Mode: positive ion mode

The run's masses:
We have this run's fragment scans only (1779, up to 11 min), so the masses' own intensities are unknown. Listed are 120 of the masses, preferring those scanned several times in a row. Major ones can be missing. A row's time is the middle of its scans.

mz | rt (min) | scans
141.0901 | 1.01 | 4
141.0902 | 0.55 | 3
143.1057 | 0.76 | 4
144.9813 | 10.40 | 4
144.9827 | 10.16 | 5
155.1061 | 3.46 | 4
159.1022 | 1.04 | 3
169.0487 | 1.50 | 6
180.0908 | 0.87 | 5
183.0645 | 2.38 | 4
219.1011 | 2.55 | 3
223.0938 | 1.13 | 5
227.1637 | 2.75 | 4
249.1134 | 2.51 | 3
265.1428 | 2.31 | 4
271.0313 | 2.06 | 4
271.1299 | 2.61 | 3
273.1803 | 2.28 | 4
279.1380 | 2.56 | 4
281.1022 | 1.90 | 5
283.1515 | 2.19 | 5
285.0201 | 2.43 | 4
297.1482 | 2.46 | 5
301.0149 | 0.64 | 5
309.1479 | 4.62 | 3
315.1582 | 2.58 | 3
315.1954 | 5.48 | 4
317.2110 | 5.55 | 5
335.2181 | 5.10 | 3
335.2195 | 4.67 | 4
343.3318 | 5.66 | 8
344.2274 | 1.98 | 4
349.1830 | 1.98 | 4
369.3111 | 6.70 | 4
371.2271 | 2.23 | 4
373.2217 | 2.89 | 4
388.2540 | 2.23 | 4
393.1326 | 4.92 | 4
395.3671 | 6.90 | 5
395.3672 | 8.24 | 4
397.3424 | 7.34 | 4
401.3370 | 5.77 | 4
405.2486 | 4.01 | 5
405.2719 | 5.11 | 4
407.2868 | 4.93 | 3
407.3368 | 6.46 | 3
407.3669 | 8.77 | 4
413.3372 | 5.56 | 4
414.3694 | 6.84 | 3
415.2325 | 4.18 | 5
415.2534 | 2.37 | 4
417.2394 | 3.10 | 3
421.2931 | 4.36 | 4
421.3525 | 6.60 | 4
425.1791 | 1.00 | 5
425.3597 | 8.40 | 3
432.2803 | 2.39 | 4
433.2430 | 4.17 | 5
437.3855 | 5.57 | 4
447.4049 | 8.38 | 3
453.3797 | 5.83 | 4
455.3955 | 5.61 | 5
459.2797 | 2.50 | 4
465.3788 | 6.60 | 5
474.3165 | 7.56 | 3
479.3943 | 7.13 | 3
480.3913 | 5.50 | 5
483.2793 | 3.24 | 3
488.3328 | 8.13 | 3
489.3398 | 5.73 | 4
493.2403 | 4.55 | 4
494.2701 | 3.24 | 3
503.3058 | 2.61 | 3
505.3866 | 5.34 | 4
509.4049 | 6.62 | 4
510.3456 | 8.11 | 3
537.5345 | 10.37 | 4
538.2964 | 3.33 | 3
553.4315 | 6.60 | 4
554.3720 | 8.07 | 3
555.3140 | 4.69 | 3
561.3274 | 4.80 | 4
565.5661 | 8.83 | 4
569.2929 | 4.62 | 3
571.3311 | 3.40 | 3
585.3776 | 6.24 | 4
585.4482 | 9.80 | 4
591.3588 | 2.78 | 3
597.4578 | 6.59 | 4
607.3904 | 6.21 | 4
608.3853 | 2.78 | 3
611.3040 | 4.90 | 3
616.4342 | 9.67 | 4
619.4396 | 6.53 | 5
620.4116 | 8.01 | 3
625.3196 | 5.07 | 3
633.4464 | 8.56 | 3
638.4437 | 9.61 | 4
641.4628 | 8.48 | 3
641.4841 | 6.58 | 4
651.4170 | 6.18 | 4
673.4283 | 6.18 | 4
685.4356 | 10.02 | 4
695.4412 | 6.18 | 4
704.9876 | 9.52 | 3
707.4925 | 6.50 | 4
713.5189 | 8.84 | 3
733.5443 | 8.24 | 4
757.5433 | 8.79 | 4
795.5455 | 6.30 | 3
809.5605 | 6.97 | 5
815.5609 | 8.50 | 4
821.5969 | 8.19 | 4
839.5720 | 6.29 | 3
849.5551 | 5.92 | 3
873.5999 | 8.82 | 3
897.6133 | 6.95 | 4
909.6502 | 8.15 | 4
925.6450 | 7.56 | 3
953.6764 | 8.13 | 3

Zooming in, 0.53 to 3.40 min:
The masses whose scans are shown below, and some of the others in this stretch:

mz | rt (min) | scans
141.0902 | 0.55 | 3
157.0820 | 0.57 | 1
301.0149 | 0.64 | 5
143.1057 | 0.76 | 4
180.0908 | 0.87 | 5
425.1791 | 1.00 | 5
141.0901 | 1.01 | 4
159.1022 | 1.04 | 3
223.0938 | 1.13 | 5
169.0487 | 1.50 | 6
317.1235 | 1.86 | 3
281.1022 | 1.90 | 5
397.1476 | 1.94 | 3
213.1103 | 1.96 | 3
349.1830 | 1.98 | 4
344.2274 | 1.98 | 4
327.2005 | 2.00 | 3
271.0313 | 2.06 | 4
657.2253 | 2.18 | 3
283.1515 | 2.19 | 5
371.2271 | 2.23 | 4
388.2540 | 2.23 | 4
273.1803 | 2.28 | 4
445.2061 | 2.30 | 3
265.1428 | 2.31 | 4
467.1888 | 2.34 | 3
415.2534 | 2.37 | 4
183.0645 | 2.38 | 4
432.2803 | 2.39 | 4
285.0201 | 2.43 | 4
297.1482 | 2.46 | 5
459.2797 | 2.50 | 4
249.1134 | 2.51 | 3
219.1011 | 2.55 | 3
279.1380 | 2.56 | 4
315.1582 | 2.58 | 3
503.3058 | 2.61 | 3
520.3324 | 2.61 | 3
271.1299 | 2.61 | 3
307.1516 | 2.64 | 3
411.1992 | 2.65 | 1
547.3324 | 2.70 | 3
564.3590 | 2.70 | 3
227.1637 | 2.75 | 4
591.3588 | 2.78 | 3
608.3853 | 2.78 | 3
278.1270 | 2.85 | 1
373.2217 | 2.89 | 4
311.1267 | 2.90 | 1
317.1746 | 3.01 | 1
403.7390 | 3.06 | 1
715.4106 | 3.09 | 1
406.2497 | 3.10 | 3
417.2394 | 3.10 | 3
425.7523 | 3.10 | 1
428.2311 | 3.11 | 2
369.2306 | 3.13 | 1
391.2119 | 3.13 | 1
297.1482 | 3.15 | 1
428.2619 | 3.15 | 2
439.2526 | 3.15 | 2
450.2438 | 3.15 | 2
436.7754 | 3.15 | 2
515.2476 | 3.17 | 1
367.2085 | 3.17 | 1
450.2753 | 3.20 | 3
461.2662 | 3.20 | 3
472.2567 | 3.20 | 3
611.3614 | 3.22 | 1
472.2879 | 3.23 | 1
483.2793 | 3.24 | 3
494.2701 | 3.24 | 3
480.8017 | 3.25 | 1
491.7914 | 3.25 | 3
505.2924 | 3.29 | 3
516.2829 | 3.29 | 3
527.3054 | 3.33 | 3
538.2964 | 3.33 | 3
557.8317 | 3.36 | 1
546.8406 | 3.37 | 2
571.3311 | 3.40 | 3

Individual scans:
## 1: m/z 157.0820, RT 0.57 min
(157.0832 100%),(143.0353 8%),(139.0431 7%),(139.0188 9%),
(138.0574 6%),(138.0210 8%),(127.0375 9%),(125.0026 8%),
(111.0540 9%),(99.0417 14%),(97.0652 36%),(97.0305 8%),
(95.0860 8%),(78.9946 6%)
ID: No annotation.

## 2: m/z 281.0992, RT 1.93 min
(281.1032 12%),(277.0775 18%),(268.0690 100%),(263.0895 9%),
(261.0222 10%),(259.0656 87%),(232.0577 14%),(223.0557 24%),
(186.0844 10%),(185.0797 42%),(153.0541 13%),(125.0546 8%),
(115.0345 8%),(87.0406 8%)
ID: No confident match or formula.

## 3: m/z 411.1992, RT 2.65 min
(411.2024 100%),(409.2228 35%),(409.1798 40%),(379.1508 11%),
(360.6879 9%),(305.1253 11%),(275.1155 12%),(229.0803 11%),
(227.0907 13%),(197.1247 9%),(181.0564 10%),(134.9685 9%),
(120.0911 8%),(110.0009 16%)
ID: Not annotated.

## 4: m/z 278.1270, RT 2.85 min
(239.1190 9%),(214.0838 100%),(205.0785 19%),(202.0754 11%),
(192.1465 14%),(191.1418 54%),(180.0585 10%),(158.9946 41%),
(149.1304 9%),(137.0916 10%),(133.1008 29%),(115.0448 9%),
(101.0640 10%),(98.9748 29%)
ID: Small ions: 133.1008 C10H13+.

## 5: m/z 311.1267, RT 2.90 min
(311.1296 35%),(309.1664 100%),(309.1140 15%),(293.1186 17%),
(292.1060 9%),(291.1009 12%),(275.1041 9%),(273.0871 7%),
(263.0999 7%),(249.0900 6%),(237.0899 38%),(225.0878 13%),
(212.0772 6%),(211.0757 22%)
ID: Ion formula probably C19H19O4+. A better scan would help confirm this.

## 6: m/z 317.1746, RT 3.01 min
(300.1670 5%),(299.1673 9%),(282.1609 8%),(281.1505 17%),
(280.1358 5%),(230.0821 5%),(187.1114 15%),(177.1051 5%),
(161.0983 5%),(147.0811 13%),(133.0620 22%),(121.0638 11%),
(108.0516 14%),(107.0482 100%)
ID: C19H25O4+; most likely C19H24O4 as [M+H]+. No structure assigned.
Peak formulas, by exact mass:
  m/z 187.1114 C13H15O+
  m/z 147.0811 C10H11O+
  m/z 121.0638 C8H9O+
  m/z 107.0482 C7H7O+

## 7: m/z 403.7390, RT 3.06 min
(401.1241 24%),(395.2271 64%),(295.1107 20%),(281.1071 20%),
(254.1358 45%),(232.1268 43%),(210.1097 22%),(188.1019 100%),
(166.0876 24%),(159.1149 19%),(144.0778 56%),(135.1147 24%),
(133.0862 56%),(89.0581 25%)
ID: Small ions: 133.0862 C6H13O3+.

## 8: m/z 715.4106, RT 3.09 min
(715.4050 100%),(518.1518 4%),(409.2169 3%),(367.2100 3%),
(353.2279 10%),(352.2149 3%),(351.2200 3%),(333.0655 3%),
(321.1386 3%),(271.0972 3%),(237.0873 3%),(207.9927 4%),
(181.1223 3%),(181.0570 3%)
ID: Ion formula probably C31H64NaO16+. This ion alone may not settle the call.

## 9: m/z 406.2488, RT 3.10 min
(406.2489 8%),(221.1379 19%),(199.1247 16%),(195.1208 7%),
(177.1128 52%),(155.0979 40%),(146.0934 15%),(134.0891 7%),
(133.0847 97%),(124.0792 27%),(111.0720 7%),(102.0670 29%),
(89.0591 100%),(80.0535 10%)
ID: Small ions: 89.0591 C4H9O2+.

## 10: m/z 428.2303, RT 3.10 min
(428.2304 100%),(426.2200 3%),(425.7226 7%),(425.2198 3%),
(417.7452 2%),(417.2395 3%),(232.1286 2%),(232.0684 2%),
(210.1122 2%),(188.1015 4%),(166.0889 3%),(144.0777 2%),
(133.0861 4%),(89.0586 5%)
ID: Small ions: 133.0861 C6H13O3+.

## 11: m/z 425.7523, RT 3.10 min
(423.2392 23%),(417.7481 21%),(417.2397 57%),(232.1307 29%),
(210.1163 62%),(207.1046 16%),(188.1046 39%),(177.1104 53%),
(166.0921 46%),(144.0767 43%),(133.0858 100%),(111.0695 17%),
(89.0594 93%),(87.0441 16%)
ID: Small ions: 144.0767 C5H10N3O2+, 133.0858 C6H13O3+, 89.0594 C4H9O2+, 87.0441 C4H7O2+.

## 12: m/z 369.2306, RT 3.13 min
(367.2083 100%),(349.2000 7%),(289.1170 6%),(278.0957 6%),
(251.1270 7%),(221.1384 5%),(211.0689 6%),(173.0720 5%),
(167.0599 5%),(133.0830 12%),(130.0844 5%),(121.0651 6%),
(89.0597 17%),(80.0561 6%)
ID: Small ions: 121.0651 C8H9O+, 89.0597 C4H9O2+.

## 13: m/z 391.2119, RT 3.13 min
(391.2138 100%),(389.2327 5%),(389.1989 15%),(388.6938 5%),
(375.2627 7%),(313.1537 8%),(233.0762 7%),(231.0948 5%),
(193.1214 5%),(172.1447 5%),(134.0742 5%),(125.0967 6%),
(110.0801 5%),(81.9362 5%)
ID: Unassigned.

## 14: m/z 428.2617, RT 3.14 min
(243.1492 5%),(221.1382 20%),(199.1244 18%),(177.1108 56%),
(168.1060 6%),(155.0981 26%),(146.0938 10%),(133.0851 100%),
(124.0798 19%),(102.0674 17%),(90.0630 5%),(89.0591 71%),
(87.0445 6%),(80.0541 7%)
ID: Small ions: 89.0591 C4H9O2+, 87.0445 C4H7O2+.

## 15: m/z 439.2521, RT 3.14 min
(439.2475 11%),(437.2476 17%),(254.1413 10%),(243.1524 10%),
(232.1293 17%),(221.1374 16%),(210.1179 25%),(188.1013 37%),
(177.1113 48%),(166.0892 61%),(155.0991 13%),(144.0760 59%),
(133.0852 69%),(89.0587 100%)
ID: Small ions: 144.0760 C5H10N3O2+.

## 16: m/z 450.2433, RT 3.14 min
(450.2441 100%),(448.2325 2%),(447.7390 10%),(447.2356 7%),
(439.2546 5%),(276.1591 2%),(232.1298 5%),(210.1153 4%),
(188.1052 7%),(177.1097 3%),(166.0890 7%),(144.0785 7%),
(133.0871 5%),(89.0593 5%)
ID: Small ions: 89.0593 C4H9O2+.

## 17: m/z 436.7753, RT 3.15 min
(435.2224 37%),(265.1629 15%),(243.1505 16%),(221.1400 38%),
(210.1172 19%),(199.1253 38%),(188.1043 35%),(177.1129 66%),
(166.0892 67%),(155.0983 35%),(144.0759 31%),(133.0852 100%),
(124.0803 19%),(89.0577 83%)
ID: Small ions: 144.0759 C5H10N3O2+.

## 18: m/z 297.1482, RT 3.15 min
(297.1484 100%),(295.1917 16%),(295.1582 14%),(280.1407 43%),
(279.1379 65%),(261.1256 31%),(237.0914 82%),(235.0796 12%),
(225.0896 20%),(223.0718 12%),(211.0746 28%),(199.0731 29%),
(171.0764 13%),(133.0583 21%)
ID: Composition C19H21O3+; not identified further.

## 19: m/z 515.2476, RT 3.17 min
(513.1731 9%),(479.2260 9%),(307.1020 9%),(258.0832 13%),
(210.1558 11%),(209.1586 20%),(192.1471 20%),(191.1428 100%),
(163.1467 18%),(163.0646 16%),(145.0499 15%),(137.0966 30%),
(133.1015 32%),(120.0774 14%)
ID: Ion formula probably C25H39O11+. Likely class: Fatty Acyls.
Peak formulas, by exact mass:
  m/z 479.2260 C25H35O9+ loss of 2 H2O
  m/z 307.1020 C12H19O9+
  m/z 191.1428 C13H19O+
  m/z 145.0499 C6H9O4+
  m/z 137.0966 C9H13O+
  m/z 133.1015 C10H13+

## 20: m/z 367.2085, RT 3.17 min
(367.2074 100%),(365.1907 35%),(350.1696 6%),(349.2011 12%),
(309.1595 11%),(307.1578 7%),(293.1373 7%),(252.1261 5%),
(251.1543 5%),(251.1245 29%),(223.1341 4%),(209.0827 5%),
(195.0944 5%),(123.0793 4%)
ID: Ion formula probably C18H32NaO6+. A better scan would help confirm this.

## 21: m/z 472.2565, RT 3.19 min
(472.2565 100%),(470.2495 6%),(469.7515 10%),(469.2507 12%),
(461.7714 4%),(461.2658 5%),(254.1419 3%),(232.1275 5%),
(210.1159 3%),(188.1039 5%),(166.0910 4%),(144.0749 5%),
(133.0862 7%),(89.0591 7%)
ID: Small ions: 133.0862 C6H13O3+, 89.0591 C4H9O2+.

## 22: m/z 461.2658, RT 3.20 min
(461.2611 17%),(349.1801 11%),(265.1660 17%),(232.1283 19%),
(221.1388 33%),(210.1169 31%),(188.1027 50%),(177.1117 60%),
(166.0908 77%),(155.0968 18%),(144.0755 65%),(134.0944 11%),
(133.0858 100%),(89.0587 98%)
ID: Small ions: 133.0858 C6H13O3+.

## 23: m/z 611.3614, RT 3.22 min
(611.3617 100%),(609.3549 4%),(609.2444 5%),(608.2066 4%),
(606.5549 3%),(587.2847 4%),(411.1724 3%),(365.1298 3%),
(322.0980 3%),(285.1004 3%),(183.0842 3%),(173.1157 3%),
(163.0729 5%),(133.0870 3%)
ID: Ion formula probably C27H56NaO13+. This ion alone may not settle the call.

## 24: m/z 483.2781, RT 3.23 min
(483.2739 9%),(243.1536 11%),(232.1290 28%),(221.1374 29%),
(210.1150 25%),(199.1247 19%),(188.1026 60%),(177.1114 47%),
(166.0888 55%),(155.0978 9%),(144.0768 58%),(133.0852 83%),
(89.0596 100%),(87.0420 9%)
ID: Small ions: 89.0596 C4H9O2+.

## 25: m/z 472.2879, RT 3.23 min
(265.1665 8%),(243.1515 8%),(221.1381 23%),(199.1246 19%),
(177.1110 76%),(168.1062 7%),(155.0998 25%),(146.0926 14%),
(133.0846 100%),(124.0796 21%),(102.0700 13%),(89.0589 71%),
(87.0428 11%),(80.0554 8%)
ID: Ion formula probably C24H42NO8+. A better scan would help confirm this.

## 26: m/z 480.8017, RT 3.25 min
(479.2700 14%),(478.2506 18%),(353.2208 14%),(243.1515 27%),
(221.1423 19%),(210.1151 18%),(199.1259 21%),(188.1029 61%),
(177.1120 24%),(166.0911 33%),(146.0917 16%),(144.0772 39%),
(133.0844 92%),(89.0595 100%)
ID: Small ions: 146.0917 C5H12N3O2+, 89.0595 C4H9O2+.

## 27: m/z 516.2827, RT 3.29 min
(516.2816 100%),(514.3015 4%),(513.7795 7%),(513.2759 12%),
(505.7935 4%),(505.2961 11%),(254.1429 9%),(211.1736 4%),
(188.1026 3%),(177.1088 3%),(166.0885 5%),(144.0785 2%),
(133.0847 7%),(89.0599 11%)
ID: Ion formula probably C22H46NO10S+. A better scan would help confirm this.

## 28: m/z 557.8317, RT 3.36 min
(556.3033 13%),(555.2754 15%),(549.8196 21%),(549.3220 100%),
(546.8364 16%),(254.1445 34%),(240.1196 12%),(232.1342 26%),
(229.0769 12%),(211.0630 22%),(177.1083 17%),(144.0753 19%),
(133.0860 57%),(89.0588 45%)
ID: Small ions: 133.0860 C6H13O3+, 89.0588 C4H9O2+.

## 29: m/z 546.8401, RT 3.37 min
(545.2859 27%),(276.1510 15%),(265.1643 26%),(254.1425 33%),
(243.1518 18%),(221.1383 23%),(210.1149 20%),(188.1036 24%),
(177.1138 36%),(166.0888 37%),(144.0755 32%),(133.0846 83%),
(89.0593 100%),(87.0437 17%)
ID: Small ions: 89.0593 C4H9O2+, 87.0437 C4H7O2+.

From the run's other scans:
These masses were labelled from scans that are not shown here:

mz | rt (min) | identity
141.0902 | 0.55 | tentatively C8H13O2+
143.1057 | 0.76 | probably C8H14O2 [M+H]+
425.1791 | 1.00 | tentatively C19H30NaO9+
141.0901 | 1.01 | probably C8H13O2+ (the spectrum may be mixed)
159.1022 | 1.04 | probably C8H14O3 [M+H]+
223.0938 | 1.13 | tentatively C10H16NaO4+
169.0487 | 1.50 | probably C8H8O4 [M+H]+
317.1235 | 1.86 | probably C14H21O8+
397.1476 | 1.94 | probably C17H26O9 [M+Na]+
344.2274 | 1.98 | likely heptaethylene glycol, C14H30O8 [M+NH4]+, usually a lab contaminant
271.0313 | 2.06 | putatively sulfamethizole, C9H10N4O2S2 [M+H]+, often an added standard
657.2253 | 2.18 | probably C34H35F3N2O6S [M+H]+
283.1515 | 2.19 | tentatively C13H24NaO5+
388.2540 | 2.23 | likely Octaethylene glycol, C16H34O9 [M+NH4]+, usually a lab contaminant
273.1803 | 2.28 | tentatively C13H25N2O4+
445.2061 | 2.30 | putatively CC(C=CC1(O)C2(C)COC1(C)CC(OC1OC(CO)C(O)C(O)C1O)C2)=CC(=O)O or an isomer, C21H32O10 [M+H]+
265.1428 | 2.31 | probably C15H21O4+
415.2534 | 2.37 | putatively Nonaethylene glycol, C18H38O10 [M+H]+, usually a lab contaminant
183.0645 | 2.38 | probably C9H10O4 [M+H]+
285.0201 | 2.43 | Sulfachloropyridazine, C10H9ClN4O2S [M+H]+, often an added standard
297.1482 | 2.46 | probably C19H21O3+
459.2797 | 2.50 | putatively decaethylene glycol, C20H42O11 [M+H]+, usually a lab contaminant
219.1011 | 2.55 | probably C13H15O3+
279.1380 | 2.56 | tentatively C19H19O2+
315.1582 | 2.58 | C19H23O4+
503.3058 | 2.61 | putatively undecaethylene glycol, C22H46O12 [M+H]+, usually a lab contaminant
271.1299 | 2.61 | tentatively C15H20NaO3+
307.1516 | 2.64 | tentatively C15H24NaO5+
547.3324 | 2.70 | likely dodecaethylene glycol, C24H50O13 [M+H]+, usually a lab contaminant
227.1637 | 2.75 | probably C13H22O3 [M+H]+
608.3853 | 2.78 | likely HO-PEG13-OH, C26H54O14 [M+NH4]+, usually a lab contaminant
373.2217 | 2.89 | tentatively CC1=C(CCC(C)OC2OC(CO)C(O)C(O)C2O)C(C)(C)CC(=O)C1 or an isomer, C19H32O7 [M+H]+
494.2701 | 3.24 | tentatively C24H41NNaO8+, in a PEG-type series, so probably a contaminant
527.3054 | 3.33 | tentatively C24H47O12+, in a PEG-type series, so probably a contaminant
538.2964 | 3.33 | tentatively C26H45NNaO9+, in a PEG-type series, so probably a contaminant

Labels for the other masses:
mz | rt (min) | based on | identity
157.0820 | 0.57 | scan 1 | unknown
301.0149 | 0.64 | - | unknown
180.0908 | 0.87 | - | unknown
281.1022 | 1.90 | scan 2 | unknown
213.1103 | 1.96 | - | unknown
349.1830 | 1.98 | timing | probably [M+Na]+ of the molecule that gives 344.2274 (likely heptaethylene glycol), usually a lab contaminant
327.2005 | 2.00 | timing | probably [M+H]+ of the molecule that gives 344.2274 (likely heptaethylene glycol), usually a lab contaminant
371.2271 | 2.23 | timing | probably [M+H]+ of the molecule that gives 388.2540 (likely Octaethylene glycol), usually a lab contaminant
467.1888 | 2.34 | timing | probably [M+Na]+ of the molecule that gives 445.2061 (C21H32O10)
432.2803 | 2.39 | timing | probably [M+NH4]+ of the molecule that gives 415.2534 (putatively Nonaethylene glycol), usually a lab contaminant
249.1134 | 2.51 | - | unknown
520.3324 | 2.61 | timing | probably [M+NH4]+ of the molecule that gives 503.3058 (putatively undecaethylene glycol), usually a lab contaminant
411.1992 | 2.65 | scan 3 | unknown
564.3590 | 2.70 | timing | probably [M+NH4]+ of the molecule that gives 547.3324 (likely dodecaethylene glycol), usually a lab contaminant
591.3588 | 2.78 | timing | probably [M+H]+ of the molecule that gives 608.3853 (likely HO-PEG13-OH), usually a lab contaminant
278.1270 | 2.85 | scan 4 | unknown
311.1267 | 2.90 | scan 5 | tentatively C19H19O4+
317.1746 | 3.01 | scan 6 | probably C19H24O4 [M+H]+
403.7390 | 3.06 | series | likely an ethoxylated polymer, in a series with steps of C2H4O
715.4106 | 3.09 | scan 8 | tentatively C31H64NaO16+, in a PEG-type series, so probably a contaminant
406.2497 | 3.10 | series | likely an ethoxylated polymer, in a series with steps of C2H4O
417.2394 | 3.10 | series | likely an ethoxylated polymer, in a series with steps of C2H4O
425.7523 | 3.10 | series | likely an ethoxylated polymer, in a series with steps of C2H4O
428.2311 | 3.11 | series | likely an ethoxylated polymer, in a series with steps of C2H4O
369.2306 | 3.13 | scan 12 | unknown
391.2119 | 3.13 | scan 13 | unknown
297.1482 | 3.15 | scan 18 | probably C19H21O3+
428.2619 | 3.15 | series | likely an ethoxylated polymer, in a series with steps of C2H4O
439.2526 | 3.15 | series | likely an ethoxylated polymer, in a series with steps of C2H4O
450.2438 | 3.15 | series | likely an ethoxylated polymer, in a series with steps of C2H4O
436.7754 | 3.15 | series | likely an ethoxylated polymer, in a series with steps of C2H4O
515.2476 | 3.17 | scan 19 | tentatively C25H39O11+
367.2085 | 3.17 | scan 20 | tentatively C18H32NaO6+
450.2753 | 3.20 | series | likely an ethoxylated polymer, in a series with steps of C2H4O
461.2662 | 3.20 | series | likely an ethoxylated polymer, in a series with steps of C2H4O
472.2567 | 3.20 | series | likely an ethoxylated polymer, in a series with steps of C2H4O
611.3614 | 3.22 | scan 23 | tentatively C27H56NaO13+
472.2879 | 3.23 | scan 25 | tentatively C24H42NO8+, in a PEG-type series, so probably a contaminant
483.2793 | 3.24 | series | likely an ethoxylated polymer, in a series with steps of C2H4O
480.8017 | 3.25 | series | likely an ethoxylated polymer, in a series with steps of C2H4O
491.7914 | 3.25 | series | likely an ethoxylated polymer, in a series with steps of C2H4O
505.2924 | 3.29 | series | likely an ethoxylated polymer, in a series with steps of C2H4O
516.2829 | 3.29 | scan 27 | tentatively C22H46NO10S+, in a PEG-type series, so probably a contaminant
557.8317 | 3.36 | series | likely an ethoxylated polymer, in a series with steps of C2H4O
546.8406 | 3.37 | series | likely an ethoxylated polymer, in a series with steps of C2H4O
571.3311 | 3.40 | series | likely an ethoxylated polymer, in a series with steps of C2H4O

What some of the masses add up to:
- At 1.98 min, 3 masses probably come from one molecule, likely heptaethylene glycol (C14H30O8), usually a lab contaminant: 344.2274 [M+NH4]+, 327.2005 [M+H]+ and 349.1830 [M+Na]+.
- At 2.23 min, 2 masses probably come from one molecule, likely Octaethylene glycol (C16H34O9), usually a lab contaminant: 388.2540 [M+NH4]+ and 371.2271 [M+H]+.
- At 2.30 min, 2 masses probably come from one molecule, putatively CC(C=CC1(O)C2(C)COC1(C)CC(OC1OC(CO)C(O)C(O)C1O)C2)=CC(=O)O or an isomer (C21H32O10): 445.2061 [M+H]+ and 467.1888 [M+Na]+.
- At 2.37 min, 2 masses probably come from one molecule, putatively Nonaethylene glycol (C18H38O10), usually a lab contaminant: 415.2534 [M+H]+ and 432.2803 [M+NH4]+.
- At 2.61 min, 2 masses probably come from one molecule, putatively undecaethylene glycol (C22H46O12), usually a lab contaminant: 503.3058 [M+H]+ and 520.3324 [M+NH4]+.
- At 2.70 min, 2 masses probably come from one molecule, likely dodecaethylene glycol (C24H50O13), usually a lab contaminant: 547.3324 [M+H]+ and 564.3590 [M+NH4]+.
- At 2.78 min, 2 masses probably come from one molecule, likely HO-PEG13-OH (C26H54O14), usually a lab contaminant: 608.3853 [M+NH4]+ and 591.3588 [M+H]+.